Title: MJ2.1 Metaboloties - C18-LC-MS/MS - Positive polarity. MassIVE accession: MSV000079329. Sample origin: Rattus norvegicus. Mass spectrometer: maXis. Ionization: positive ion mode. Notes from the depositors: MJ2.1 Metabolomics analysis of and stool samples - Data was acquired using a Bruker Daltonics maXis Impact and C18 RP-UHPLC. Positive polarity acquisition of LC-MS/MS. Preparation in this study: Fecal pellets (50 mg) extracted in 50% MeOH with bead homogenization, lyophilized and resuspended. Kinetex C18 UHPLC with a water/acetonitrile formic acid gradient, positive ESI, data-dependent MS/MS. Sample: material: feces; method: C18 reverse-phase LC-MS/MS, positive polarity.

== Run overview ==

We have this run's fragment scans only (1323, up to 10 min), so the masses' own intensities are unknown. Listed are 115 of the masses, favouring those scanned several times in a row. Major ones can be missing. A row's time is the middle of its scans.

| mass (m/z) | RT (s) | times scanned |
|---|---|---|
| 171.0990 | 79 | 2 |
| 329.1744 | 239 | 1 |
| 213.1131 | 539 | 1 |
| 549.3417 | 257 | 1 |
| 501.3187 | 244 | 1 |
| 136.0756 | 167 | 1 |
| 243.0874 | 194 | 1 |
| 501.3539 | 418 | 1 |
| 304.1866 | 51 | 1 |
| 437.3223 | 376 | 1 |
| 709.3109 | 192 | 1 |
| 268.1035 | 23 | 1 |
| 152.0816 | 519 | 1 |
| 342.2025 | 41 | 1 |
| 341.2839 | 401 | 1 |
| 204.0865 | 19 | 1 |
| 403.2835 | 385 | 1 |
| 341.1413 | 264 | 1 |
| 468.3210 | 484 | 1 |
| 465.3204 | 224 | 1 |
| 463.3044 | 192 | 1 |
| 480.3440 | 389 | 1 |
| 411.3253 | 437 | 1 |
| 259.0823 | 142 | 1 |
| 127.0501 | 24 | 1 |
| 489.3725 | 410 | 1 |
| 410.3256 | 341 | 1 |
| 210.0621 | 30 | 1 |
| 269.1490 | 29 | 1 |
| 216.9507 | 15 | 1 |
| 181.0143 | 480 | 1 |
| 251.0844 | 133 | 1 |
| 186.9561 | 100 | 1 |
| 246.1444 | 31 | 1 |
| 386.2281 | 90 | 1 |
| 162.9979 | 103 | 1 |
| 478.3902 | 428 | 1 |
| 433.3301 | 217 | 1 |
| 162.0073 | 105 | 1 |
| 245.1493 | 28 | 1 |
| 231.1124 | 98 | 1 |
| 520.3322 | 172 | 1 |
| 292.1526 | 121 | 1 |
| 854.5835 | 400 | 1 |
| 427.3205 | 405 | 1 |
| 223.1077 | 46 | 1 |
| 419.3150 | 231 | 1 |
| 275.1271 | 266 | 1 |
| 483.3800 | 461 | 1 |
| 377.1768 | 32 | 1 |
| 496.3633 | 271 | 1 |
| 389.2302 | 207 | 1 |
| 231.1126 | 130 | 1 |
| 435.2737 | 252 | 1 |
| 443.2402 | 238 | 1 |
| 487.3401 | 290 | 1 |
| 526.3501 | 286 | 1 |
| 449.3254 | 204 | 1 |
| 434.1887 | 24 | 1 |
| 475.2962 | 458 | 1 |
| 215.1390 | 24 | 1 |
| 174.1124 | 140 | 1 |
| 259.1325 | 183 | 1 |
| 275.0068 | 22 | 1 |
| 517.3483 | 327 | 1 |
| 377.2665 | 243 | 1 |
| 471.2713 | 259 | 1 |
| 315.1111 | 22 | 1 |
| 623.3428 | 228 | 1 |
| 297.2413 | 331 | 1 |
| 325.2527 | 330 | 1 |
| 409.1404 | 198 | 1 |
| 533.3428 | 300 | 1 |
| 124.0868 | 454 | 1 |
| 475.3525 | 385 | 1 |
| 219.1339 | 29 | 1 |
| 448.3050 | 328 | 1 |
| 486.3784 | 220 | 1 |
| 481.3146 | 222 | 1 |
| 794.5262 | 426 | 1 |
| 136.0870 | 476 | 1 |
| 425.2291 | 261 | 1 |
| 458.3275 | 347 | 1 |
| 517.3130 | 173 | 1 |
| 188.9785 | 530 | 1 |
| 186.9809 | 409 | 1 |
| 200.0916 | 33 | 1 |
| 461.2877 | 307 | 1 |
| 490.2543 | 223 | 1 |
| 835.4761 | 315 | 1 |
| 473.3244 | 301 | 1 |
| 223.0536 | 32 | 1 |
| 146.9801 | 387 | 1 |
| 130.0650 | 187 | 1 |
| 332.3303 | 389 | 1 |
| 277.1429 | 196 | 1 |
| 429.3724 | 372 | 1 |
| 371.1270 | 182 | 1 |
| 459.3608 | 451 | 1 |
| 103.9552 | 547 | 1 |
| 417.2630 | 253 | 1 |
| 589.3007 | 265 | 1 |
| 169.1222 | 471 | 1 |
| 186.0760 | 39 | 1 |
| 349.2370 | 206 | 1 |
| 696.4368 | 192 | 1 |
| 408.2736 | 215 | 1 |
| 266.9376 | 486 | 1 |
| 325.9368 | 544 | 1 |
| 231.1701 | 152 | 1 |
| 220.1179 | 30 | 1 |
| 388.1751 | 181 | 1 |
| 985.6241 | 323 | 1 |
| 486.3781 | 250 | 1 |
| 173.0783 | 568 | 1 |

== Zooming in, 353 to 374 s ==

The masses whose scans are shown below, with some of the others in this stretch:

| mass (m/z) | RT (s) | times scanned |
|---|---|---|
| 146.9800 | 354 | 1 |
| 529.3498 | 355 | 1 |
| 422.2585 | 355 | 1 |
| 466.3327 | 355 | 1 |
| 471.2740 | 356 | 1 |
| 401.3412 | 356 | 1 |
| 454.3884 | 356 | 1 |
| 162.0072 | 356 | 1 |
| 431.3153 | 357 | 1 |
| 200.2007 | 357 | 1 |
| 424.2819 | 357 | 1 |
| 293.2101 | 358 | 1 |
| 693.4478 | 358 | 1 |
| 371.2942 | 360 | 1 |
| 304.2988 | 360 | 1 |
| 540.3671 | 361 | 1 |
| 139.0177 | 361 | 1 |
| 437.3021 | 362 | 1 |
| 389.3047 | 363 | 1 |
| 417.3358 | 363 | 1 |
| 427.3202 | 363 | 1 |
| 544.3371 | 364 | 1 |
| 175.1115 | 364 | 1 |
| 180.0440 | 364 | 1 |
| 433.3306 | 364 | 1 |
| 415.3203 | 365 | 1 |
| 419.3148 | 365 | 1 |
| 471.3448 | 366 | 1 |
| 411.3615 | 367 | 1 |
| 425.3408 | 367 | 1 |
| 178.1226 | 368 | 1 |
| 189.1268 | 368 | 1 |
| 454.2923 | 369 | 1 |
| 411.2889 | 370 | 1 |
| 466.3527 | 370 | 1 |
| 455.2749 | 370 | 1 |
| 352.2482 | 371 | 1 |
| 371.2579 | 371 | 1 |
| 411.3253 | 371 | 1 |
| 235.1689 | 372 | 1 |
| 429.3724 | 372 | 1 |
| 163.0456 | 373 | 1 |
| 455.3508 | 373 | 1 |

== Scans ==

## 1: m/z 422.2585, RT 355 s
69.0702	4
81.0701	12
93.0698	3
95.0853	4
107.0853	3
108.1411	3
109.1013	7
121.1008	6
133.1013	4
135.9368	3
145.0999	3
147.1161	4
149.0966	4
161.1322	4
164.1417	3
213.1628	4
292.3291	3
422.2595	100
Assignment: By mass alone: 161.1322 C12H17+, 149.0966 C10H13O+, 147.1161 C11H15+, 133.1013 C10H13+, 121.1008 C9H13+, 109.1013 C8H13+, 107.0853 C8H11+, 95.0853 C7H11+, 93.0698 C7H9+, 81.0701 C6H9+, 69.0702 C5H9+.

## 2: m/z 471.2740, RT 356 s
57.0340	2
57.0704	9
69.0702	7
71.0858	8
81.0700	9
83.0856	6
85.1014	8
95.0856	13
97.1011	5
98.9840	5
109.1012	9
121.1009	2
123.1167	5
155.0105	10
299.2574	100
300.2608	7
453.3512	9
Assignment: [M+H]+ of LPG 15:0, C21H43O9P. Confidence 0.93.
Peaks: 57.0704 C4H9+ | 69.0702 C5H9+ | 71.0858 C5H11+ | 81.0700 C6H9+ | 83.0856 C6H11+ | 85.1014 C6H13+ | 95.0856 C7H11+ | 97.1011 C7H13+ | 98.9840 H4O4P+ | 109.1012 C8H13+ | 123.1167 C9H15+ | 155.0105 C3H8O5P+ | 299.2574 C18H35O3+

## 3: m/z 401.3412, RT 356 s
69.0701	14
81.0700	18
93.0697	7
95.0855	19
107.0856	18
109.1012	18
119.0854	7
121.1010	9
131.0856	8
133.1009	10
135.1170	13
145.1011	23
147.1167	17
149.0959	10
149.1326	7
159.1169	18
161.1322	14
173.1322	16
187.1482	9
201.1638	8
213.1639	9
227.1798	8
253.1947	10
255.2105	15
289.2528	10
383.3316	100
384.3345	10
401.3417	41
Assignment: The ion is C27H45O2+. Confidence 1.00. Class: Steroids and steroid derivatives.
Peaks: 69.0701 C5H9+ | 81.0700 C6H9+ | 93.0697 C7H9+ | 95.0855 C7H11+ | 107.0856 C8H11+ | 109.1012 C8H13+ | 119.0854 C9H11+ | 121.1010 C9H13+ | 131.0856 C10H11+ | 133.1009 C10H13+ | 135.1170 C10H15+ | 145.1011 C11H13+ | 147.1167 C11H15+ | 149.0959 C10H13O+ | 149.1326 C11H17+ | 159.1169 C12H15+ | 161.1322 C12H17+ | 173.1322 C13H17+ | 187.1482 C14H19+ | 201.1638 C15H21+ | 213.1639 C16H21+ | 227.1798 C17H23+ | 255.2105 C19H27+ | 289.2528 C20H33O+ | 383.3316 C27H43O+ (loss of H2O) | 401.3417 precursor

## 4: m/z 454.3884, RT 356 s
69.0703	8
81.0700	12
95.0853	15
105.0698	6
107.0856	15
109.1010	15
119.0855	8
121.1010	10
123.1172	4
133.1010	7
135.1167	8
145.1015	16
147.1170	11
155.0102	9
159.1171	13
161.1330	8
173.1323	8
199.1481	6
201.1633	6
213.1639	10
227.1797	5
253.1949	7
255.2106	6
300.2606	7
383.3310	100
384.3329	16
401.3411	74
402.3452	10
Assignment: 5beta-cholestane-3alpha,7alpha,12alpha,26-tetrol, CC(CO)CCCC(C)C1CCC2C3C(O)CC4CC(O)CCC4(C)C3CC(O)C12C or a close isomer (C27H48O4, [M+NH4]+). Confidence 0.93. Class: Steroids and steroid derivatives.
Peaks: 69.0703 C5H9+ | 81.0700 C6H9+ | 95.0853 C7H11+ | 105.0698 C8H9+ | 107.0856 C8H11+ | 109.1010 C8H13+ | 119.0855 C9H11+ | 121.1010 C9H13+ | 133.1010 C10H13+ | 135.1167 C10H15+ | 145.1015 C11H13+ | 147.1170 C11H15+ | 159.1171 C12H15+ | 161.1330 C12H17+ | 173.1323 C13H17+ | 199.1481 C15H19+ | 201.1633 C15H21+ | 213.1639 C16H21+ | 227.1797 C17H23+ | 383.3310 C27H43O+ | 401.3411 C27H45O2+ (loss of 2 H2O + NH3)
Candidates for C27H48O4 [M+NH4]+, with the chance of each: 5beta-cholestane-3alpha,7alpha,12alpha,26-tetrol, CC(CO)CCCC(C)C1CCC2C3C(O)CC4CC(O)CCC4(C)C3CC(O)C12C 42% | 5beta-Cholestane-3alpha,7alpha,12alpha,23-tetrol, CC(C)CC(O)CC(C)C1CCC2C3C(O)CC4CC(O)CCC4(C)C3CC(O)C12C 5% | Cholestane-3,7,12,25-tetrol, CC(CCCC(C)(C)O)C1CCC2C3C(O)CC4CC(O)CCC4(C)C3CC(O)C12C 4% | 5alpha-Cholestane-3alpha,7alpha,16alpha,26-tetrol, CC(CO)CCCC(C)C1C(O)CC2C3C(O)CC4CC(O)CCC4(C)C3CCC21C 4% | 5beta-cholestane-3alpha,7alpha,12alpha,24-tetrol, CC(C)C(O)CCC(C)C1CCC2C3C(O)CC4CC(O)CCC4(C)C3CC(O)C12C 3% | other 42%

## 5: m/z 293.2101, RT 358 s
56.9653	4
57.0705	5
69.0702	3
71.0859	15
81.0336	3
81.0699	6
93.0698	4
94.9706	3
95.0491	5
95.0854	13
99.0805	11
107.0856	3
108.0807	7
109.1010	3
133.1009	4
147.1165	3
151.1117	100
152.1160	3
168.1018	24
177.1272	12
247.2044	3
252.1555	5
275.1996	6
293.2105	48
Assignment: The ion is C18H29O3+. Confidence 1.00.
Peaks: 57.0705 C4H9+ | 71.0859 C5H11+ | 81.0699 C6H9+ | 93.0698 C7H9+ | 95.0491 C6H7O+ | 95.0854 C7H11+ | 99.0805 C6H11O+ | 133.1009 C10H13+ | 151.1117 C10H15O+ | 177.1272 C12H17O+ | 275.1996 C18H27O2+ (loss of H2O) | 293.2105 precursor

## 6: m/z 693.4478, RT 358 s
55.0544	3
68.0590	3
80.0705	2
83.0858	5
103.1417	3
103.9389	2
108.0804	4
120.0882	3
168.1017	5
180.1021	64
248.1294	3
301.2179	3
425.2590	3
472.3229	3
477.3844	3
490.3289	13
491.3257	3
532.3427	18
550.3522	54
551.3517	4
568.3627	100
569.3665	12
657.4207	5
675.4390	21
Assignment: Neutral losses: H2O to 675.4390. By mass alone: 83.0858 C6H11+.

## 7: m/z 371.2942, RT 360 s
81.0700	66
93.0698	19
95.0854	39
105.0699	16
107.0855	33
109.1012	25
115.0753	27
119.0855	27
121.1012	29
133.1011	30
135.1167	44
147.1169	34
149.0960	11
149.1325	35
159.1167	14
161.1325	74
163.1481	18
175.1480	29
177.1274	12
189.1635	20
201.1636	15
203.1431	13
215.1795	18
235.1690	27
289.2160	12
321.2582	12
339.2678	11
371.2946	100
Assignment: The ion is C25H39O2+. Confidence 1.00. Class: Steroids and steroid derivatives.
Peaks: 81.0700 C6H9+ | 93.0698 C7H9+ | 95.0854 C7H11+ | 105.0699 C8H9+ | 107.0855 C8H11+ | 109.1012 C8H13+ | 115.0753 C6H11O2+ | 119.0855 C9H11+ | 121.1012 C9H13+ | 133.1011 C10H13+ | 135.1167 C10H15+ | 147.1169 C11H15+ | 149.0960 C10H13O+ | 149.1325 C11H17+ | 159.1167 C12H15+ | 161.1325 C12H17+ | 163.1481 C12H19+ | 175.1480 C13H19+ | 177.1274 C12H17O+ | 189.1635 C14H21+ | 201.1636 C15H21+ | 203.1431 C14H19O+ | 215.1795 C16H23+ | 235.1690 C15H23O2+ | 289.2160 C19H29O2+ (loss of C6H10) | 321.2582 C24H33+ | 339.2678 C24H35O+ (loss of CH4O) | 371.2946 precursor

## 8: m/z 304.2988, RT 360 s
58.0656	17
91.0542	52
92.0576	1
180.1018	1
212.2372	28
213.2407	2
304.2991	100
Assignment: Benzododecinium, CCCCCCCCCCCC[N+](C)(C)Cc1ccccc1 or a close isomer (C21H38N, [M]+). Confidence 0.97. Class: Benzene and substituted derivatives.
Peaks: 58.0656 C3H8N+ | 91.0542 C7H7+ | 212.2372 C14H30N+ (loss of C7H8) | 304.2991 precursor

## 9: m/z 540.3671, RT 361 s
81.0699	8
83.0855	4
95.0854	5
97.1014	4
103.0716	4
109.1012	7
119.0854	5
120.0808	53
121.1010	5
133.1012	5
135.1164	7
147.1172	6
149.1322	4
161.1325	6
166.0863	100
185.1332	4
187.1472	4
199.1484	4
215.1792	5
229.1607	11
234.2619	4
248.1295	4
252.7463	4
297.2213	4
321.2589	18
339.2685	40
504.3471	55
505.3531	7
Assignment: Phenylalanine conjugated chenodeoxycholic acid, CC(CCC(=O)NC(Cc1ccccc1)C(=O)O)C1CCC2C3C(O)CC4CC(O)CCC4(C)C3CCC12C or a close isomer (C33H49NO5, [M+H]+). Confidence 0.94. Class: Steroids and steroid derivatives.
Peaks: 81.0699 C6H9+ | 83.0855 C6H11+ | 95.0854 C7H11+ | 109.1012 C8H13+ | 119.0854 C9H11+ | 120.0808 C8H10N+ | 121.1010 C9H13+ | 133.1012 C10H13+ | 135.1164 C10H15+ | 147.1172 C11H15+ | 149.1322 C11H17+ | 161.1325 C12H17+ | 166.0863 C9H12NO2+ | 199.1484 C15H19+ | 215.1792 C16H23+ | 297.2213 C21H29O+ | 321.2589 C24H33+ | 339.2685 C24H35O+ | 504.3471 C33H46NO3+ (loss of 2 H2O)

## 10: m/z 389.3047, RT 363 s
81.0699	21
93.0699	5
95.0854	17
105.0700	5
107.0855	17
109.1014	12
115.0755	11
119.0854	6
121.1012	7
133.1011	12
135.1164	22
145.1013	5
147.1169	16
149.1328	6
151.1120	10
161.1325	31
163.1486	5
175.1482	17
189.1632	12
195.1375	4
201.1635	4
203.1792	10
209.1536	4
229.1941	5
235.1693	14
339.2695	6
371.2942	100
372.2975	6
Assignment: The ion is C25H41O3+. Confidence 1.00. Class: Steroids and steroid derivatives.
Peaks: 81.0699 C6H9+ | 93.0699 C7H9+ | 95.0854 C7H11+ | 105.0700 C8H9+ | 107.0855 C8H11+ | 109.1014 C8H13+ | 115.0755 C6H11O2+ | 119.0854 C9H11+ | 121.1012 C9H13+ | 133.1011 C10H13+ | 135.1164 C10H15+ | 145.1013 C11H13+ | 147.1169 C11H15+ | 149.1328 C11H17+ | 151.1120 C10H15O+ | 161.1325 C12H17+ | 163.1486 C12H19+ | 175.1482 C13H19+ | 189.1632 C14H21+ | 195.1375 C12H19O2+ | 201.1635 C15H21+ | 203.1792 C15H23+ | 209.1536 C13H21O2+ | 229.1941 C17H25+ | 235.1693 C15H23O2+ | 339.2695 C24H35O+ | 371.2942 C25H39O2+ (loss of H2O)

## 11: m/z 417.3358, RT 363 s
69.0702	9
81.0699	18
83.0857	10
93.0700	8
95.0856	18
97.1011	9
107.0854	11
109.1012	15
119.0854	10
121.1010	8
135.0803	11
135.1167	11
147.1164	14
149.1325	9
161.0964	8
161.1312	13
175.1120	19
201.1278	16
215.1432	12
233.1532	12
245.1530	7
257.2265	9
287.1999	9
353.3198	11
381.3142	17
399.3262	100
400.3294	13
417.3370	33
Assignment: C27H45O3+; most likely C27H44O3 as [M+H]+. No structure assigned. Confidence 0.76. Class: Steroids and steroid derivatives.
Peaks: 69.0702 C5H9+ | 81.0699 C6H9+ | 83.0857 C6H11+ | 93.0700 C7H9+ | 95.0856 C7H11+ | 97.1011 C7H13+ | 107.0854 C8H11+ | 109.1012 C8H13+ | 119.0854 C9H11+ | 121.1010 C9H13+ | 135.0803 C9H11O+ | 135.1167 C10H15+ | 147.1164 C11H15+ | 149.1325 C11H17+ | 161.0964 C11H13O+ | 175.1120 C12H15O+ | 201.1278 C14H17O+ | 215.1432 C15H19O+ | 233.1532 C15H21O2+ | 245.1530 C16H21O2+ | 257.2265 C19H29+ | 287.1999 C19H27O2+ | 353.3198 C26H41+ (loss of CH2O2 + H2O) | 381.3142 C27H41O+ (loss of 2 H2O) | 399.3262 C27H43O2+ (loss of H2O) | 417.3370 precursor
Candidates for C27H44O3 [M+H]+, with the chance of each: 3beta,26-dihydroxycholest-5-en-7-one, CC(CO)CCCC(C)C1CCC2C3C(=O)C=C4CC(O)CCC4(C)C3CCC12C 11% | 7-keto-25-hydroxycholesterol, CC(CCCC(C)(C)O)C1CCC2C3C(=O)C=C4CC(O)CCC4(C)C3CCC12C 4% | CC(CCC(C)(C)O)C1CCC2C3C(=O)C=C4CC(C)(O)CCC4(C)C3CCC12C 3% | other 82%

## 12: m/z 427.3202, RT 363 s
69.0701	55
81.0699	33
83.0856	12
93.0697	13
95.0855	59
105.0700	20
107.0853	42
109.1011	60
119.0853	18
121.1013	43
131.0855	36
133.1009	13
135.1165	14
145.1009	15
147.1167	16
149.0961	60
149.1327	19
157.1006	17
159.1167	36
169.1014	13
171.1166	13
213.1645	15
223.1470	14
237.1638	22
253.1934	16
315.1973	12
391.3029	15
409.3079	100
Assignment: The ion is C28H43O3+. This scan alone may not settle the call. Confidence 0.98.
Peaks: 69.0701 C5H9+ | 81.0699 C6H9+ | 83.0856 C6H11+ | 93.0697 C7H9+ | 95.0855 C7H11+ | 105.0700 C8H9+ | 107.0853 C8H11+ | 109.1011 C8H13+ | 119.0853 C9H11+ | 121.1013 C9H13+ | 131.0855 C10H11+ | 133.1009 C10H13+ | 135.1165 C10H15+ | 145.1009 C11H13+ | 147.1167 C11H15+ | 149.0961 C10H13O+ | 149.1327 C11H17+ | 157.1006 C12H13+ | 159.1167 C12H15+ | 169.1014 C13H13+ | 171.1166 C13H15+ | 213.1645 C16H21+ | 223.1470 C17H19+ | 237.1638 C18H21+

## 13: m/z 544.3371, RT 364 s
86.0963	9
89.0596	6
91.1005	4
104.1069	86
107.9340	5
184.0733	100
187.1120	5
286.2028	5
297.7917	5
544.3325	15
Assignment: lysophosphatidylcholine; LPC 20:4; C28H50NO7P; [M+H]+.
Peaks: 86.0963 C5H12N+ | 104.1069 C5H14NO+ | 184.0733 C5H15NO4P+ | 187.1120 C13H15O+

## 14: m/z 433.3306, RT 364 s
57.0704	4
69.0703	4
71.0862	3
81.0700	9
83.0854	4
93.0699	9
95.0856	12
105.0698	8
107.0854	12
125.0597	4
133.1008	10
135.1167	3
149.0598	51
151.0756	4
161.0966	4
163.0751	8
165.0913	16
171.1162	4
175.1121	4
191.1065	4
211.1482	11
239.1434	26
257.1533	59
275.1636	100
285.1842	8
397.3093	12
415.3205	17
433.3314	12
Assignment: The ion is C27H45O4+. Confidence 0.94.
Peaks: 81.0700 C6H9+ | 93.0699 C7H9+ | 95.0856 C7H11+ | 105.0698 C8H9+ | 107.0854 C8H11+ | 133.1008 C10H13+ | 149.0598 C9H9O2+ | 151.0756 C9H11O2+ | 161.0966 C11H13O+ | 163.0751 C10H11O2+ | 165.0913 C10H13O2+ | 175.1121 C12H15O+ | 211.1482 C16H19+ | 275.1636 C17H23O3+ | 397.3093 C27H41O2+ (loss of 2 H2O) | 415.3205 C27H43O3+ (loss of H2O) | 433.3314 precursor

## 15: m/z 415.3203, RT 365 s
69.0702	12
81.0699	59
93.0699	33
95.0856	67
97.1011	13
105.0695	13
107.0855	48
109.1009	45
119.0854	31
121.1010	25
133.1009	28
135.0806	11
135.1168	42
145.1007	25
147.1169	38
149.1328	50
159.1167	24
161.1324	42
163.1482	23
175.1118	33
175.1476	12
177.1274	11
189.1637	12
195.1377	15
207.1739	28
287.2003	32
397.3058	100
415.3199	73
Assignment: The ion is C27H43O3+. Confidence 1.00.
Peaks: 69.0702 C5H9+ | 81.0699 C6H9+ | 93.0699 C7H9+ | 95.0856 C7H11+ | 97.1011 C7H13+ | 105.0695 C8H9+ | 107.0855 C8H11+ | 109.1009 C8H13+ | 119.0854 C9H11+ | 121.1010 C9H13+ | 133.1009 C10H13+ | 135.0806 C9H11O+ | 135.1168 C10H15+ | 145.1007 C11H13+ | 147.1169 C11H15+ | 149.1328 C11H17+ | 159.1167 C12H15+ | 161.1324 C12H17+ | 163.1482 C12H19+ | 175.1118 C12H15O+ | 175.1476 C13H19+ | 177.1274 C12H17O+ | 189.1637 C14H21+ | 195.1377 C12H19O2+ | 207.1739 C14H23O+ | 287.2003 C19H27O2+ | 415.3199 precursor

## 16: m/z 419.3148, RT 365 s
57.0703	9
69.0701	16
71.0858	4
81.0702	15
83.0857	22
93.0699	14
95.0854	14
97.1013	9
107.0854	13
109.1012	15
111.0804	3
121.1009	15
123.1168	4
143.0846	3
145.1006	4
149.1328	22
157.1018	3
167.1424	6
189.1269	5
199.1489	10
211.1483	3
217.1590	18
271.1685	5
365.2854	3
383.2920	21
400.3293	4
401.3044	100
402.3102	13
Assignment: The ion is C26H43O4+. Confidence 0.98.
Peaks: 57.0703 C4H9+ | 69.0701 C5H9+ | 71.0858 C5H11+ | 81.0702 C6H9+ | 83.0857 C6H11+ | 93.0699 C7H9+ | 95.0854 C7H11+ | 97.1013 C7H13+ | 107.0854 C8H11+ | 109.1012 C8H13+ | 121.1009 C9H13+ | 123.1168 C9H15+ | 149.1328 C11H17+ | 167.1424 C11H19O+ | 189.1269 C13H17O+ | 199.1489 C15H19+ | 217.1590 C15H21O+ | 401.3044 C26H41O3+ (loss of H2O)

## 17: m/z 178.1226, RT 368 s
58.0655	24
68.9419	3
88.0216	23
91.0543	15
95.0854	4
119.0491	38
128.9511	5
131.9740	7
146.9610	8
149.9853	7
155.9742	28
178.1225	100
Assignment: The ion is C11H16NO+. Confidence 1.00.
Peaks: 58.0655 C3H8N+ | 91.0543 C7H7+ (loss of C4H9NO) | 95.0854 C7H11+ (loss of C4H5NO) | 119.0491 C8H7O+ (loss of C3H9N) | 178.1225 precursor
Candidates for C11H16NO [M]+, with the chance of each: (2-formylphenyl)methyl-trimethylazanium, C[N+](C)(C)Cc1ccccc1C=O 18% | trimethyl(phenacyl)azanium, C[N+](C)(C)CC(=O)c1ccccc1 17% | (3-formylphenyl)methyl-trimethylazanium, C[N+](C)(C)Cc1cccc(C=O)c1 11% | (4-formylphenyl)methyl-trimethylazanium, C[N+](C)(C)Cc1ccc(C=O)cc1 7% | other 47%

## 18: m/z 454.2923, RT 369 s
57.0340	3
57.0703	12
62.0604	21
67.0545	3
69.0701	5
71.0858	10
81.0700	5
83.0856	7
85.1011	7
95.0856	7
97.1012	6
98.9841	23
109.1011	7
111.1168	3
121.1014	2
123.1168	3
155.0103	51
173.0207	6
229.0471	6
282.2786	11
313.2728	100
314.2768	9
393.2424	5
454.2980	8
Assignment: Lipid: LPE 16:0 (C21H44NO7P, [M+H]+). Branching and the place of the chain on the backbone are not determined.
Peaks: 57.0703 C4H9+ | 62.0604 C2H8NO+ | 69.0701 C5H9+ | 71.0858 C5H11+ | 81.0700 C6H9+ | 83.0856 C6H11+ | 85.1011 C6H13+ | 95.0856 C7H11+ | 97.1012 C7H13+ | 98.9841 H4O4P+ | 109.1011 C8H13+ | 155.0103 C3H8O5P+ | 173.0207 C3H10O6P+ | 229.0471 C6H14O7P+ | 282.2786 C18H36NO+ | 313.2728 C19H37O3+ | 454.2980 precursor

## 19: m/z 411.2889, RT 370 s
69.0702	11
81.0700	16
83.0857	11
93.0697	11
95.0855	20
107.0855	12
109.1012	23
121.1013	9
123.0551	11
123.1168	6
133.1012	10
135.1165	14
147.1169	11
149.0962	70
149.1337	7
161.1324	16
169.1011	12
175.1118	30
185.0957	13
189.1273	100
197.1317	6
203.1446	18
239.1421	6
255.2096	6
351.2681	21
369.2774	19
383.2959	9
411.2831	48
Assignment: The ion is C27H39O3+. Confidence 0.99.
Peaks: 69.0702 C5H9+ | 81.0700 C6H9+ | 83.0857 C6H11+ | 93.0697 C7H9+ | 95.0855 C7H11+ | 107.0855 C8H11+ | 109.1012 C8H13+ | 121.1013 C9H13+ | 123.1168 C9H15+ | 133.1012 C10H13+ | 135.1165 C10H15+ | 147.1169 C11H15+ | 149.0962 C10H13O+ | 161.1324 C12H17+ | 169.1011 C13H13+ | 175.1118 C12H15O+ | 185.0957 C13H13O+ | 189.1273 C13H17O+ | 197.1317 C15H17+ | 239.1421 C17H19O+ | 255.2096 C19H27+ | 351.2681 C25H35O+ (loss of C2H4O2) | 369.2774 C25H37O2+ (loss of C2H2O) | 383.2959 C26H39O2+ (loss of CO)

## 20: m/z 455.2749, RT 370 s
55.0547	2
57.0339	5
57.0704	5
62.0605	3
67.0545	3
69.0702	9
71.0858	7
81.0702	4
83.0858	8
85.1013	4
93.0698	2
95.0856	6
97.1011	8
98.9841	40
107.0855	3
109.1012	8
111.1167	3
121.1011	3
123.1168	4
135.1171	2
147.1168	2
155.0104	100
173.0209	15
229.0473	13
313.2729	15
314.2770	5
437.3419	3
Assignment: C21H44O8P+; most likely C21H43O8P as [M+H]+. No structure assigned. Confidence 0.96.
Peaks: 57.0339 C3H5O+ | 57.0704 C4H9+ | 69.0702 C5H9+ | 71.0858 C5H11+ | 81.0702 C6H9+ | 83.0858 C6H11+ | 85.1013 C6H13+ | 95.0856 C7H11+ | 97.1011 C7H13+ | 98.9841 H4O4P+ | 109.1012 C8H13+ | 155.0104 C3H8O5P+ | 173.0209 C3H10O6P+ | 229.0473 C6H14O7P+ | 313.2729 C19H37O3+

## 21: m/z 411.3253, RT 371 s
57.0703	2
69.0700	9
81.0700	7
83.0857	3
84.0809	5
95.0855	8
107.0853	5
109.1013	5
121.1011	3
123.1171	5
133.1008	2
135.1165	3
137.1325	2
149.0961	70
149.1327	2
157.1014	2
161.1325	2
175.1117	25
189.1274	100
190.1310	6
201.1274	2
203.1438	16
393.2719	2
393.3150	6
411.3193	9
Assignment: Ion formula probably C28H43O2+. May be an in-source fragment. Confidence 0.89.
Peaks: 69.0700 C5H9+ | 81.0700 C6H9+ | 95.0855 C7H11+ | 107.0853 C8H11+ | 109.1013 C8H13+ | 123.1171 C9H15+ | 149.0961 C10H13O+ | 175.1117 C12H15O+ | 189.1274 C13H17O+ | 203.1438 C14H19O+ | 393.3150 C28H41O+ (loss of H2O)

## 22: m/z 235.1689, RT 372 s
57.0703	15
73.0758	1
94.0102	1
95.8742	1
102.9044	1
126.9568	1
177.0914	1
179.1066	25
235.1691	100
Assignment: C15H23O2+; most likely C15H22O2 as [M+H]+. No structure assigned. Confidence 0.95.
Peaks: 57.0703 C4H9+ | 179.1066 C11H15O2+ (loss of C4H8) | 235.1691 precursor
Candidates for C15H22O2 [M+H]+, with the chance of each: 3,5-Ditert-butyl-4-hydroxybenzaldehyde, CC(C)(C)c1cc(C=O)cc(C(C)(C)C)c1O 47% | 3,5-Di-tert-butylsalicylaldehyde, CC(C)(C)c1cc(C=O)c(O)c(C(C)(C)C)c1 6% | butan-2-yl 4-tert-butylbenzoate, CCC(C)OC(=O)c1ccc(C(C)(C)C)cc1 5% | 2-methylpropyl 4-butylbenzoate, CCCCc1ccc(C(=O)OCC(C)C)cc1 3% | other 39%

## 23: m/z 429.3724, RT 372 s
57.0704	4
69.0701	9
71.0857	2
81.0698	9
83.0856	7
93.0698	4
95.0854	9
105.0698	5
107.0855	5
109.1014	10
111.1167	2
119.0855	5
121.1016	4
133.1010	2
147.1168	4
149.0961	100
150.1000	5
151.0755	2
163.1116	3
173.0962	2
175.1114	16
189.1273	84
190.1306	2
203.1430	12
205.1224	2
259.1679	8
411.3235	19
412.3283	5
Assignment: The ion is C29H49O2+. Confidence 1.00. Class: Prenol lipids.
Peaks: 57.0704 C4H9+ | 69.0701 C5H9+ | 81.0698 C6H9+ | 83.0856 C6H11+ | 93.0698 C7H9+ | 95.0854 C7H11+ | 105.0698 C8H9+ | 107.0855 C8H11+ | 109.1014 C8H13+ | 119.0855 C9H11+ | 147.1168 C11H15+ | 149.0961 C10H13O+ | 175.1114 C12H15O+ | 189.1273 C13H17O+ | 203.1430 C14H19O+
Candidates for C29H48O2 [M+H]+, with the chance of each: CC(C)=CCCC(C)CCCC(C)CCCC1(C)CCc2c(C)c(O)c(C)c(C)c2O1 9% | Cc1cc(C)c2c(c1C)OC(C)(CCCC(C)CCCC(C)CCCC1(C)CO1)CC2 (in silico) 6% | Cc1cc(C)c2c(c1C)OC(C)(CCCC(C)CCCC(C)CCCC(C)C=O)CC2 (in silico) 4% | other 81%

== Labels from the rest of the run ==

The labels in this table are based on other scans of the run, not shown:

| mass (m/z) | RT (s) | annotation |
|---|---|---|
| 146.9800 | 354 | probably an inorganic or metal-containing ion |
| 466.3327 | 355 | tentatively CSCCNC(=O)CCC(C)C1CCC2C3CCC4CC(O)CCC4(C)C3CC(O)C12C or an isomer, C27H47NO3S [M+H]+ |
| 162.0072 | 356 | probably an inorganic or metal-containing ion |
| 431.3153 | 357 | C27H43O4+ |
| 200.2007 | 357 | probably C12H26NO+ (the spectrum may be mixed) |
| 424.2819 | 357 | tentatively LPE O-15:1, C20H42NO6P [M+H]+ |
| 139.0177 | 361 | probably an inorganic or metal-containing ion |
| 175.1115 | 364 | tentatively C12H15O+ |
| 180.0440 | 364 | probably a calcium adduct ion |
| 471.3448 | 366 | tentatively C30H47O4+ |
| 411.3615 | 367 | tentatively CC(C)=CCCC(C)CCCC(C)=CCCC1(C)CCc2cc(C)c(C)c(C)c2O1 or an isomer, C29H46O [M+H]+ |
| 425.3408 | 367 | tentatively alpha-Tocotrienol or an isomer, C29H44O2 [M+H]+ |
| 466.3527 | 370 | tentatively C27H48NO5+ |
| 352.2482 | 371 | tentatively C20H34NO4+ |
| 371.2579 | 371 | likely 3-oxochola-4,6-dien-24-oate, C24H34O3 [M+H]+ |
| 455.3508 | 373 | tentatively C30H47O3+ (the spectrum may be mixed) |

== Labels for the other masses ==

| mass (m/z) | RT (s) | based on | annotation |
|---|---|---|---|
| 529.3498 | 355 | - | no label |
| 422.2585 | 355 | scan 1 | no label |
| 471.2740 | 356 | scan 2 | LPG 15:0, C21H43O9P [M+H]+ |
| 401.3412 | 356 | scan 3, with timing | probably [M+H-2H2O]+ of the molecule that gives 454.3884 (C27H48O4) |
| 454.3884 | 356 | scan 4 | 5beta-cholestane-3alpha,7alpha,12alpha,26-tetrol or an isomer, C27H48O4 [M+NH4]+ |
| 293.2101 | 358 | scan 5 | C18H29O3+ |
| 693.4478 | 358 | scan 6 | no label |
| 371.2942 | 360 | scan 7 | C25H39O2+ |
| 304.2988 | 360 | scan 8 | Benzododecinium or an isomer, C21H38N [M]+, usually a lab contaminant |
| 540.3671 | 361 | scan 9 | Phenylalanine conjugated chenodeoxycholic acid or an isomer, C33H49NO5 [M+H]+ |
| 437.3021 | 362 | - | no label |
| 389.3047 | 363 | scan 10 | C25H41O3+ |
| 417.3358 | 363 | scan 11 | probably C27H44O3 [M+H]+ |
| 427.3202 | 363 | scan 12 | probably C28H43O3+ |
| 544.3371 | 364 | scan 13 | LPC 20:4, C28H50NO7P [M+H]+ |
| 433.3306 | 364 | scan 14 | C27H45O4+ |
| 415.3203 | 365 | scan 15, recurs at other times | C27H43O3+ (perhaps background, or a peak's tail) |
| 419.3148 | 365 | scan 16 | C26H43O4+ |
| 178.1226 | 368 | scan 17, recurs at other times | C11H16NO+ (perhaps background, or a peak's tail) |
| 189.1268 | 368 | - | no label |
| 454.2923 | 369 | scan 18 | LPE 16:0, C21H44NO7P [M+H]+ |
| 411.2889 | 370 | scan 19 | C27H39O3+ |
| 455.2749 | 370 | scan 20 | probably C21H43O8P [M+H]+ |
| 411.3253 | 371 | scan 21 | tentatively C28H43O2+ |
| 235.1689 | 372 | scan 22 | probably C15H22O2 [M+H]+ |
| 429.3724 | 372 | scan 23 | C29H49O2+ |
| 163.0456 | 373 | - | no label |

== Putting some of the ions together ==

- At 356 s, 2 masses probably come from one molecule, 5beta-cholestane-3alpha,7alpha,12alpha,26-tetrol or an isomer (C27H48O4): 454.3884 [M+NH4]+ and 401.3412 [M+H-2H2O]+.